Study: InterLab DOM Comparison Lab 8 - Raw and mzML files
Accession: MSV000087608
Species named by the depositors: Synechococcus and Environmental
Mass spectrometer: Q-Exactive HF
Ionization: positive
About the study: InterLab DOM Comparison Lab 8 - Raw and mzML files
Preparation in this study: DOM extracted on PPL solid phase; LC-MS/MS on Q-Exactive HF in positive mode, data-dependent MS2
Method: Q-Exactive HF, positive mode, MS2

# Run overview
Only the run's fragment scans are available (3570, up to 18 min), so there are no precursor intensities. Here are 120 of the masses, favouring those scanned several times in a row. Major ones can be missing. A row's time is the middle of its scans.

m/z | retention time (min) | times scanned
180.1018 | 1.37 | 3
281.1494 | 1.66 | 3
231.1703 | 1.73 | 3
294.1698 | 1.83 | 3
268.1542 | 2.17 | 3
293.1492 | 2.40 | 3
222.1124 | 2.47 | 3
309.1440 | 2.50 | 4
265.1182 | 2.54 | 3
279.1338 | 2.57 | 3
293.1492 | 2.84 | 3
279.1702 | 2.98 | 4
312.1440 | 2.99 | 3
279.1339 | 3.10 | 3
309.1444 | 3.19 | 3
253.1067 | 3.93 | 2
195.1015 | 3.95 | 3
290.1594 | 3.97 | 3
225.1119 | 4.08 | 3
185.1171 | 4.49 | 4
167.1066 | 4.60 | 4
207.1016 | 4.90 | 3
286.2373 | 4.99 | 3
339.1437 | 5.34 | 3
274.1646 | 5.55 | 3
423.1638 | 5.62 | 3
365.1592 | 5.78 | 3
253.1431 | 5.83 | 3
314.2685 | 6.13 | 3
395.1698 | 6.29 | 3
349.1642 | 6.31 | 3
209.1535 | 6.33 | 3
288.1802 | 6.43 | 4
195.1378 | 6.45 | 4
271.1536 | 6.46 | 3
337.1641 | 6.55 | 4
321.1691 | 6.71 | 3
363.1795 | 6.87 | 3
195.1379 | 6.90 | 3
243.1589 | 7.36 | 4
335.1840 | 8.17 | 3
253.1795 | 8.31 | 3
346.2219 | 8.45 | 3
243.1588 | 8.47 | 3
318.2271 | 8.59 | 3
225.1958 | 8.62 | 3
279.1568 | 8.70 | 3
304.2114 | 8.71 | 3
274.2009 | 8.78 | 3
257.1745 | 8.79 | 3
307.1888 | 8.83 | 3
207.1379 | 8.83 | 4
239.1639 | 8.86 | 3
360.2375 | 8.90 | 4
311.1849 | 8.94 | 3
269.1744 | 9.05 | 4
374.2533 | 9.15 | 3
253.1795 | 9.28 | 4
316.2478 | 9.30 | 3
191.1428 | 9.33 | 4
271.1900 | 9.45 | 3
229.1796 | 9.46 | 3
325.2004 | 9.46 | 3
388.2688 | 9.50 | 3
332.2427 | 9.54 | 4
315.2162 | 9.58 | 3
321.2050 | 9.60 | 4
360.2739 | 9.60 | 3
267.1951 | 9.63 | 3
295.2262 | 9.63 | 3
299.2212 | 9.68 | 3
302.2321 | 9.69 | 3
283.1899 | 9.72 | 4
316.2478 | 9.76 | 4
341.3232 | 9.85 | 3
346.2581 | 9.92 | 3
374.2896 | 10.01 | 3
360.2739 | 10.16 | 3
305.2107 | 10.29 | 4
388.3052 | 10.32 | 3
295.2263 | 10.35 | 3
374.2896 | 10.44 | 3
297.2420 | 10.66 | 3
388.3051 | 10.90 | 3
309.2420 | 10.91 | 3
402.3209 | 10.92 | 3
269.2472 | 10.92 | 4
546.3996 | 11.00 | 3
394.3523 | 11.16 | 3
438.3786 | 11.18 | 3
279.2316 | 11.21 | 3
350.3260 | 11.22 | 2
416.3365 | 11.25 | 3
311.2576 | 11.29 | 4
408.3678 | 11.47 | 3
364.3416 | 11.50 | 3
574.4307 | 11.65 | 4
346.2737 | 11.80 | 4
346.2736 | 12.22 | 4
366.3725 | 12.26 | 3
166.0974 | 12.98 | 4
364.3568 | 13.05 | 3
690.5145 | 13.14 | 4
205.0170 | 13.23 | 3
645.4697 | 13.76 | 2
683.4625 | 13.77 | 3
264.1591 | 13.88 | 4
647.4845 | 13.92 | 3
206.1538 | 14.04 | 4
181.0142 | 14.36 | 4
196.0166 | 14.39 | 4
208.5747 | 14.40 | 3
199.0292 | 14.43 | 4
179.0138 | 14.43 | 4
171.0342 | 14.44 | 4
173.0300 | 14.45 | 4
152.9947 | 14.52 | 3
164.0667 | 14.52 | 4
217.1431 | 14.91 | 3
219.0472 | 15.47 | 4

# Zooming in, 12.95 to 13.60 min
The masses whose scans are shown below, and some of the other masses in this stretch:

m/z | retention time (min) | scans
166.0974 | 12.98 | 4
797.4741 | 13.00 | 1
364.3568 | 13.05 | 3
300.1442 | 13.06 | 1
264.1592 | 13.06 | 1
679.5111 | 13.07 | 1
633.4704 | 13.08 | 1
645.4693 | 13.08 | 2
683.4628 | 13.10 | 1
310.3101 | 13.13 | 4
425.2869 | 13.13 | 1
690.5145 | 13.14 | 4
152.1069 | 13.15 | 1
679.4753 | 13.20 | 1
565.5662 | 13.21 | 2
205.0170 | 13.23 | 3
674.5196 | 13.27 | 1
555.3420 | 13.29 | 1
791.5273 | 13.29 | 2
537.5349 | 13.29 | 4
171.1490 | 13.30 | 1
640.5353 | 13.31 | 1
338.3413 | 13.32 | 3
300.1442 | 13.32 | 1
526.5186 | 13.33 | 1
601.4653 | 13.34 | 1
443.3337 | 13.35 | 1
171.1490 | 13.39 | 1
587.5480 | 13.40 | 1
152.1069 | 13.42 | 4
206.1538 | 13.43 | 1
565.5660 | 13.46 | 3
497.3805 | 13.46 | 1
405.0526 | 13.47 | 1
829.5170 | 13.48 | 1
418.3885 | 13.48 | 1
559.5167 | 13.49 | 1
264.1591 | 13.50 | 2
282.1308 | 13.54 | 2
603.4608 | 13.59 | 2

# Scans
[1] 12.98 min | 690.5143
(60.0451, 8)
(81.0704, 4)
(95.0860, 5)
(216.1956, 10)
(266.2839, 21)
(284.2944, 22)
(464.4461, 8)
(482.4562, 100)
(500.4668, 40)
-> Probably HexCer 31:1;O4, C37H71NO10, as [M+H]+.
Peaks:
500.4668 = C30H62NO4+
482.4562 = C30H60NO3+
464.4461 = C30H58NO2+
284.2944 = C18H38NO+
266.2839 = C18H36N+
216.1956 = C12H26NO2+
95.0860 = C7H11+
81.0704 = C6H9+
60.0451 = C2H6NO+

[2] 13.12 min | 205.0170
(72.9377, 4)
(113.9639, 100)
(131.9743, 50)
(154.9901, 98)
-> Likely iron adduct ion: FeC7H9N4+.

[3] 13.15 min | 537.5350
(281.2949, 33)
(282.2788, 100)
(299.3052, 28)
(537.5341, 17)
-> Likely N-[2-(hexadecanoylamino)ethyl]hexadecanamide, CCCCCCCCCCCCCCCC(=O)NCCNC(=O)CCCCCCCCCCCCCCC or a close isomer (C34H68N2O2, [M+H]+). Class: Fatty Acyls.
Peaks:
537.5341 = precursor
299.3052 = C18H39N2O+
282.2788 = C18H36NO+
281.2949 = C18H37N2+

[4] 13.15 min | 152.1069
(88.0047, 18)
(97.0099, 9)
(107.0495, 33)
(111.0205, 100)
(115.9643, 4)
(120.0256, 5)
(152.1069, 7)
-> Best ion formula, uncertain: C9H14NO+. Some main peaks are unassigned, so the spectrum may be mixed.

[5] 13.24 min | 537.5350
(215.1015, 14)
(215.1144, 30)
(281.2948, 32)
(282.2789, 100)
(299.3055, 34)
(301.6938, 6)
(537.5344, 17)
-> Best ion formula, uncertain: C34H69N2O2+. This spectrum alone may not be enough to confirm it.
Structure candidates for C34H68N2O2 [M+H]+, most likely first:
N-[2-(hexadecanoylamino)ethyl]hexadecanamide, CCCCCCCCCCCCCCCC(=O)NCCNC(=O)CCCCCCCCCCCCCCC (0.48)
other (0.52)
Peaks:
537.5344 = precursor
299.3055 = C18H39N2O+
282.2789 = C18H36NO+
281.2948 = C18H37N2+

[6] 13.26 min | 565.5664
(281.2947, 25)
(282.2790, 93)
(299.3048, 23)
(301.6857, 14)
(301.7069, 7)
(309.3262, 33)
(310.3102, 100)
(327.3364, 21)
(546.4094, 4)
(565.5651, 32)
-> Likely N-[2-(hexadecanoylamino)ethyl]octadecanamide, CCCCCCCCCCCCCCCCCC(=O)NCCNC(=O)CCCCCCCCCCCCCCC or a close isomer (C36H72N2O2, [M+H]+).
Peaks:
565.5651 = precursor
310.3102 = C20H40NO+
309.3262 = C20H41N2+
282.2790 = C18H36NO+
281.2947 = C18H37N2+

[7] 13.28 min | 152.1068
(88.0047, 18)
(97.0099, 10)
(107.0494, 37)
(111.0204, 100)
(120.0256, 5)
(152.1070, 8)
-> Best ion formula, uncertain: C9H14NO+. Some main peaks are unassigned, so the spectrum may be mixed.

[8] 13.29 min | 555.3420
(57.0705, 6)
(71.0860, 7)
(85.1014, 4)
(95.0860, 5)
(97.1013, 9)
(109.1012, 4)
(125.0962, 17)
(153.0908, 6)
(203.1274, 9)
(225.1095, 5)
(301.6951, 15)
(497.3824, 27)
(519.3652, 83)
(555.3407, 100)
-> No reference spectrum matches. No formula scored well. Fragments with one fitting formula: 125.0962 C8H13O+, 97.1013 C7H13+, 95.0860 C7H11+, 71.0860 C5H11+.

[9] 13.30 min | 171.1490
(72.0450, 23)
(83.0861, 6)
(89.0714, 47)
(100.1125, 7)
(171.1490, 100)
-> Likely formula C9H18N2O ([M+H]+, ion C9H19N2O+).
Structure candidates for C9H18N2O [M+H]+, most likely first:
3-Cyclohexyl-1,1-dimethylurea, CN(C)C(=O)NC1CCCCC1 (0.28)
other (0.72)
Peaks:
171.1490 = precursor
100.1125 = C6H14N+
89.0714 = C3H9N2O+
83.0861 = C6H11+
72.0450 = C3H6NO+

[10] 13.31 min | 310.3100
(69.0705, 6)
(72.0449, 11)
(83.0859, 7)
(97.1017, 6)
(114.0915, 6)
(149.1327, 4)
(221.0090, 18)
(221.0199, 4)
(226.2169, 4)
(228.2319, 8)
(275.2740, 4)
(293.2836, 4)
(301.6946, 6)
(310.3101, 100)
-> Ion formula C20H40NO+; adduct and structure open. Possibly formed in the source.
Peaks:
310.3101 = precursor
293.2836 = C20H37O+
275.2740 = C20H35+
228.2319 = C14H30NO+
226.2169 = C14H28NO+
149.1327 = C11H17+
114.0915 = C6H12NO+
97.1017 = C7H13+
83.0859 = C6H11+
72.0449 = C3H6NO+
69.0705 = C5H9+

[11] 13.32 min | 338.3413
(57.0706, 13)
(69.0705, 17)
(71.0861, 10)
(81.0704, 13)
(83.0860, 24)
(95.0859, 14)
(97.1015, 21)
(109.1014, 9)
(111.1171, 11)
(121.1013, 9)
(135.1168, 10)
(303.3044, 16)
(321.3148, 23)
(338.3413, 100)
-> Likely formula C22H43NO ([M+H]+, ion C22H44NO+). Class: Fatty Acyls.
Peaks:
338.3413 = precursor
321.3148 = C22H41O+
303.3044 = C22H39+
135.1168 = C10H15+
121.1013 = C9H13+
111.1171 = C8H15+
109.1014 = C8H13+
97.1015 = C7H13+
95.0859 = C7H11+
83.0860 = C6H11+
81.0704 = C6H9+
71.0861 = C5H11+
69.0705 = C5H9+
57.0706 = C4H9+

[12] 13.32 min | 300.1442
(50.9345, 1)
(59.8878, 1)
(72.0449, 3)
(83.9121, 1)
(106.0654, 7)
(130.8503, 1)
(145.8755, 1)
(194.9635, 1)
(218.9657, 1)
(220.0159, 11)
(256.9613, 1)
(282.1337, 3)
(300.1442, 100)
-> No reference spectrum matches. No formula scored well. Losses from the precursor: H2O to 282.1337. Fragments with one fitting formula: 106.0654 C7H8N+, 72.0449 C3H6NO+.

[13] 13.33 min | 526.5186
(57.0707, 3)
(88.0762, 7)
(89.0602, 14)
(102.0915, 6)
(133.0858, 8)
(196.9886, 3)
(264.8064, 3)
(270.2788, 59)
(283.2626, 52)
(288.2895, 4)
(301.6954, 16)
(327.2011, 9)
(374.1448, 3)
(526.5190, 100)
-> Best ion formula, uncertain: C33H68NO3+.
Peaks:
526.5190 = precursor
288.2895 = C17H38NO2+
283.2626 = C18H35O2+
270.2788 = C17H36NO+
102.0915 = C5H12NO+
88.0762 = C4H10NO+
57.0707 = C4H9+

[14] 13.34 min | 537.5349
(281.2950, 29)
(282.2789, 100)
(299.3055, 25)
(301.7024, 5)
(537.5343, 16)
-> Likely N-[2-(hexadecanoylamino)ethyl]hexadecanamide, CCCCCCCCCCCCCCCC(=O)NCCNC(=O)CCCCCCCCCCCCCCC or a close isomer (C34H68N2O2, [M+H]+). Class: Fatty Acyls.
Peaks:
537.5343 = precursor
299.3055 = C18H39N2O+
282.2789 = C18H36NO+
281.2950 = C18H37N2+

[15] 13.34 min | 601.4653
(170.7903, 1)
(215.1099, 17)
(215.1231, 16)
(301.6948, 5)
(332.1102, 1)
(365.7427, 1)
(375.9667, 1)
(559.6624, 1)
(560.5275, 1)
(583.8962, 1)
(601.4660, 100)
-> Best ion formula, uncertain: C32H66NaO8+. This ion alone may not settle the call.

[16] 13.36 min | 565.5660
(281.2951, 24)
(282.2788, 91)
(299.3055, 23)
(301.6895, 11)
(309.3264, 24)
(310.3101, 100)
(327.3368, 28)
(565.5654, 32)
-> Likely N-[2-(hexadecanoylamino)ethyl]octadecanamide, CCCCCCCCCCCCCCCCCC(=O)NCCNC(=O)CCCCCCCCCCCCCCC or a close isomer (C36H72N2O2, [M+H]+).
Peaks:
565.5654 = precursor
327.3368 = C20H43N2O+
310.3101 = C20H40NO+
309.3264 = C20H41N2+
299.3055 = C18H39N2O+
282.2788 = C18H36NO+
281.2951 = C18H37N2+

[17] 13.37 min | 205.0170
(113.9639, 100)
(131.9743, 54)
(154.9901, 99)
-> Likely iron adduct ion: FeC7H9N4+.

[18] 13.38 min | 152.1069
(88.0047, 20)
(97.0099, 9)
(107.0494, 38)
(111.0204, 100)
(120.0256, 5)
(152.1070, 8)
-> Best ion formula, uncertain: C9H14NO+. Some main peaks are unassigned, so the spectrum may be mixed.

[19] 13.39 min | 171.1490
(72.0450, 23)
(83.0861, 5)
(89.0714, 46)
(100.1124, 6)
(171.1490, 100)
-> Likely formula C9H18N2O ([M+H]+, ion C9H19N2O+).
Structure candidates for C9H18N2O [M+H]+, most likely first:
3-Cyclohexyl-1,1-dimethylurea, CN(C)C(=O)NC1CCCCC1 (0.28)
other (0.72)
Peaks:
171.1490 = precursor
100.1124 = C6H14N+
89.0714 = C3H9N2O+
83.0861 = C6H11+
72.0450 = C3H6NO+

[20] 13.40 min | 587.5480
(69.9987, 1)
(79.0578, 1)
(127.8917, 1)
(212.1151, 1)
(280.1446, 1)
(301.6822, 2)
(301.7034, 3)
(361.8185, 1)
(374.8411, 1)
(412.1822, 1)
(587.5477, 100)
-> Ion formula C36H72N2NaO2+; adduct and structure open. This ion alone may not settle the call.

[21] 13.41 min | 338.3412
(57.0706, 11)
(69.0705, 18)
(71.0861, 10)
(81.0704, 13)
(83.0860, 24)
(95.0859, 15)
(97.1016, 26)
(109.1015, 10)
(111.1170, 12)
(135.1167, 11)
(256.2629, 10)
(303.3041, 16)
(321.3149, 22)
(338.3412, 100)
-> A weak lead: FA 22:1 amide, C22H43NO, [M+H]+.
Peaks:
338.3412 = precursor
321.3149 = C22H41O+
303.3041 = C22H39+
256.2629 = C16H34NO+
135.1167 = C10H15+
111.1170 = C8H15+
109.1015 = C8H13+
97.1016 = C7H13+
95.0859 = C7H11+
83.0860 = C6H11+
81.0704 = C6H9+
71.0861 = C5H11+
69.0705 = C5H9+
57.0706 = C4H9+

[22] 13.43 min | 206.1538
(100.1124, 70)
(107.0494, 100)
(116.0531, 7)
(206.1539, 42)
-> Likely formula C13H19NO ([M+H]+, ion C13H20NO+). Class: Phenols.
Structure candidates for C13H19NO [M+H]+, most likely first:
2-[(cyclohexylamino)methyl]phenol, Oc1ccccc1CNC1CCCCC1 (0.46)
other (0.54)
Peaks:
206.1539 = precursor
107.0494 = C7H7O+
100.1124 = C6H14N+

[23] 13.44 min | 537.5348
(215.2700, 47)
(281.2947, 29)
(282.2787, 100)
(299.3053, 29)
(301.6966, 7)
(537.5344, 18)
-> [M+H]+ of C34H68N2O2; a weak lead is N-[2-(hexadecanoylamino)ethyl]hexadecanamide, CCCCCCCCCCCCCCCC(=O)NCCNC(=O)CCCCCCCCCCCCCCC or something close to it. Class: Fatty Acyls. A better scan would help confirm this.
Peaks:
537.5344 = precursor
299.3053 = C18H39N2O+
282.2787 = C18H36NO+
281.2947 = C18H37N2+

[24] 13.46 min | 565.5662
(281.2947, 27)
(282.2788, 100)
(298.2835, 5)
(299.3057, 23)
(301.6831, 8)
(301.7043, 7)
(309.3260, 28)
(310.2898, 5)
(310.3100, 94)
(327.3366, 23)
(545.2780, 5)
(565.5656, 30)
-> Likely N-[2-(hexadecanoylamino)ethyl]octadecanamide, CCCCCCCCCCCCCCCCCC(=O)NCCNC(=O)CCCCCCCCCCCCCCC or a close isomer (C36H72N2O2, [M+H]+).
Peaks:
565.5656 = precursor
327.3366 = C20H43N2O+
310.3100 = C20H40NO+
309.3260 = C20H41N2+
299.3057 = C18H39N2O+
282.2788 = C18H36NO+
281.2947 = C18H37N2+

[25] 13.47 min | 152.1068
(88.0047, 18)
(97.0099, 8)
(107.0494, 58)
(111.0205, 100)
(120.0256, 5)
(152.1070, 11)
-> Best ion formula, uncertain: C9H14NO+. Some main peaks are unassigned, so the spectrum may be mixed.

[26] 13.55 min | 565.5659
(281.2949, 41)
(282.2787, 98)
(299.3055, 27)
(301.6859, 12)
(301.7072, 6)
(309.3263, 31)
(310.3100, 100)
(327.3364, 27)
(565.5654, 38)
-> Likely N-[2-(hexadecanoylamino)ethyl]octadecanamide, CCCCCCCCCCCCCCCCCC(=O)NCCNC(=O)CCCCCCCCCCCCCCC or a close isomer (C36H72N2O2, [M+H]+). Class: Fatty Acyls.
Peaks:
565.5654 = precursor
310.3100 = C20H40NO+
309.3263 = C20H41N2+
299.3055 = C18H39N2O+
282.2787 = C18H36NO+
281.2949 = C18H37N2+

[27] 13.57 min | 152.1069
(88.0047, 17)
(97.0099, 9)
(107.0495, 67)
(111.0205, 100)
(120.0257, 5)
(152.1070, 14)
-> Best ion formula, uncertain: C9H14NO+. Some main peaks are unassigned, so the spectrum may be mixed.

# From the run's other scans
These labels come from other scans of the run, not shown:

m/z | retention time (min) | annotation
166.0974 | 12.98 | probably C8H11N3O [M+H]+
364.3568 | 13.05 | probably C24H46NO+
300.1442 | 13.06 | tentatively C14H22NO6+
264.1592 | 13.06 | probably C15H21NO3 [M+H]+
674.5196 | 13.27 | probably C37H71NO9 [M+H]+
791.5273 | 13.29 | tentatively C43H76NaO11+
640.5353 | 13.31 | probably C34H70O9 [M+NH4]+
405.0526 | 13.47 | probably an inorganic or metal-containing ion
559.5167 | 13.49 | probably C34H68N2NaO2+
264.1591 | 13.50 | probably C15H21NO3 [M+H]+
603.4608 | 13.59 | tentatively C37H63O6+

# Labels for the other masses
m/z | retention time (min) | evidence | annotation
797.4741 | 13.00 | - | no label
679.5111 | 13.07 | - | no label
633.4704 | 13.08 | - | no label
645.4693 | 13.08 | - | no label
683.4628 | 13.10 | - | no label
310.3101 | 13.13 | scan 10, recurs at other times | C20H40NO+ (perhaps background, or a peak's tail)
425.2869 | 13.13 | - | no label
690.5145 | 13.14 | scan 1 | likely HexCer 31:1;O4, C37H71NO10 [M+H]+
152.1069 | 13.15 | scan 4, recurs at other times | tentatively C9H14NO+ (the spectrum may be mixed) (perhaps background, or a peak's tail)
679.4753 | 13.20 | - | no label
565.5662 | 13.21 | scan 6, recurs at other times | likely N-[2-(hexadecanoylamino)ethyl]octadecanamide or an isomer, C36H72N2O2 [M+H]+, usually a lab contaminant (perhaps background, or a peak's tail)
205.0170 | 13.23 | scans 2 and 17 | probably an iron adduct ion
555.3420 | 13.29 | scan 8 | no label
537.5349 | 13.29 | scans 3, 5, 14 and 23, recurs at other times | likely N-[2-(hexadecanoylamino)ethyl]hexadecanamide or an isomer, C34H68N2O2 [M+H]+, usually a lab contaminant (perhaps background, or a peak's tail)
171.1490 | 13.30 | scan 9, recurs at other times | probably C9H18N2O [M+H]+ (perhaps background, or a peak's tail)
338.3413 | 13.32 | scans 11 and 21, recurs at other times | tentatively FA 22:1 amide, C22H43NO [M+H]+, usually a lab contaminant (perhaps background, or a peak's tail)
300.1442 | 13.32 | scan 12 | no label
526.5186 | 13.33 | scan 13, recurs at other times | tentatively C33H68NO3+ (perhaps background, or a peak's tail)
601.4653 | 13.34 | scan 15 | tentatively C32H66NaO8+
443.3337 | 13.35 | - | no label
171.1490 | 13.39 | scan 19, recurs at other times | probably C9H18N2O [M+H]+ (perhaps background, or a peak's tail)
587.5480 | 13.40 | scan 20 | probably C36H72N2NaO2+
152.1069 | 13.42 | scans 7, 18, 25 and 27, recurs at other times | tentatively C9H14NO+ (the spectrum may be mixed) (perhaps background, or a peak's tail)
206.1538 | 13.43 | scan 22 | probably C13H19NO [M+H]+
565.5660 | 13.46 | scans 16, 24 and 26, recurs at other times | likely N-[2-(hexadecanoylamino)ethyl]octadecanamide or an isomer, C36H72N2O2 [M+H]+, usually a lab contaminant (perhaps background, or a peak's tail)
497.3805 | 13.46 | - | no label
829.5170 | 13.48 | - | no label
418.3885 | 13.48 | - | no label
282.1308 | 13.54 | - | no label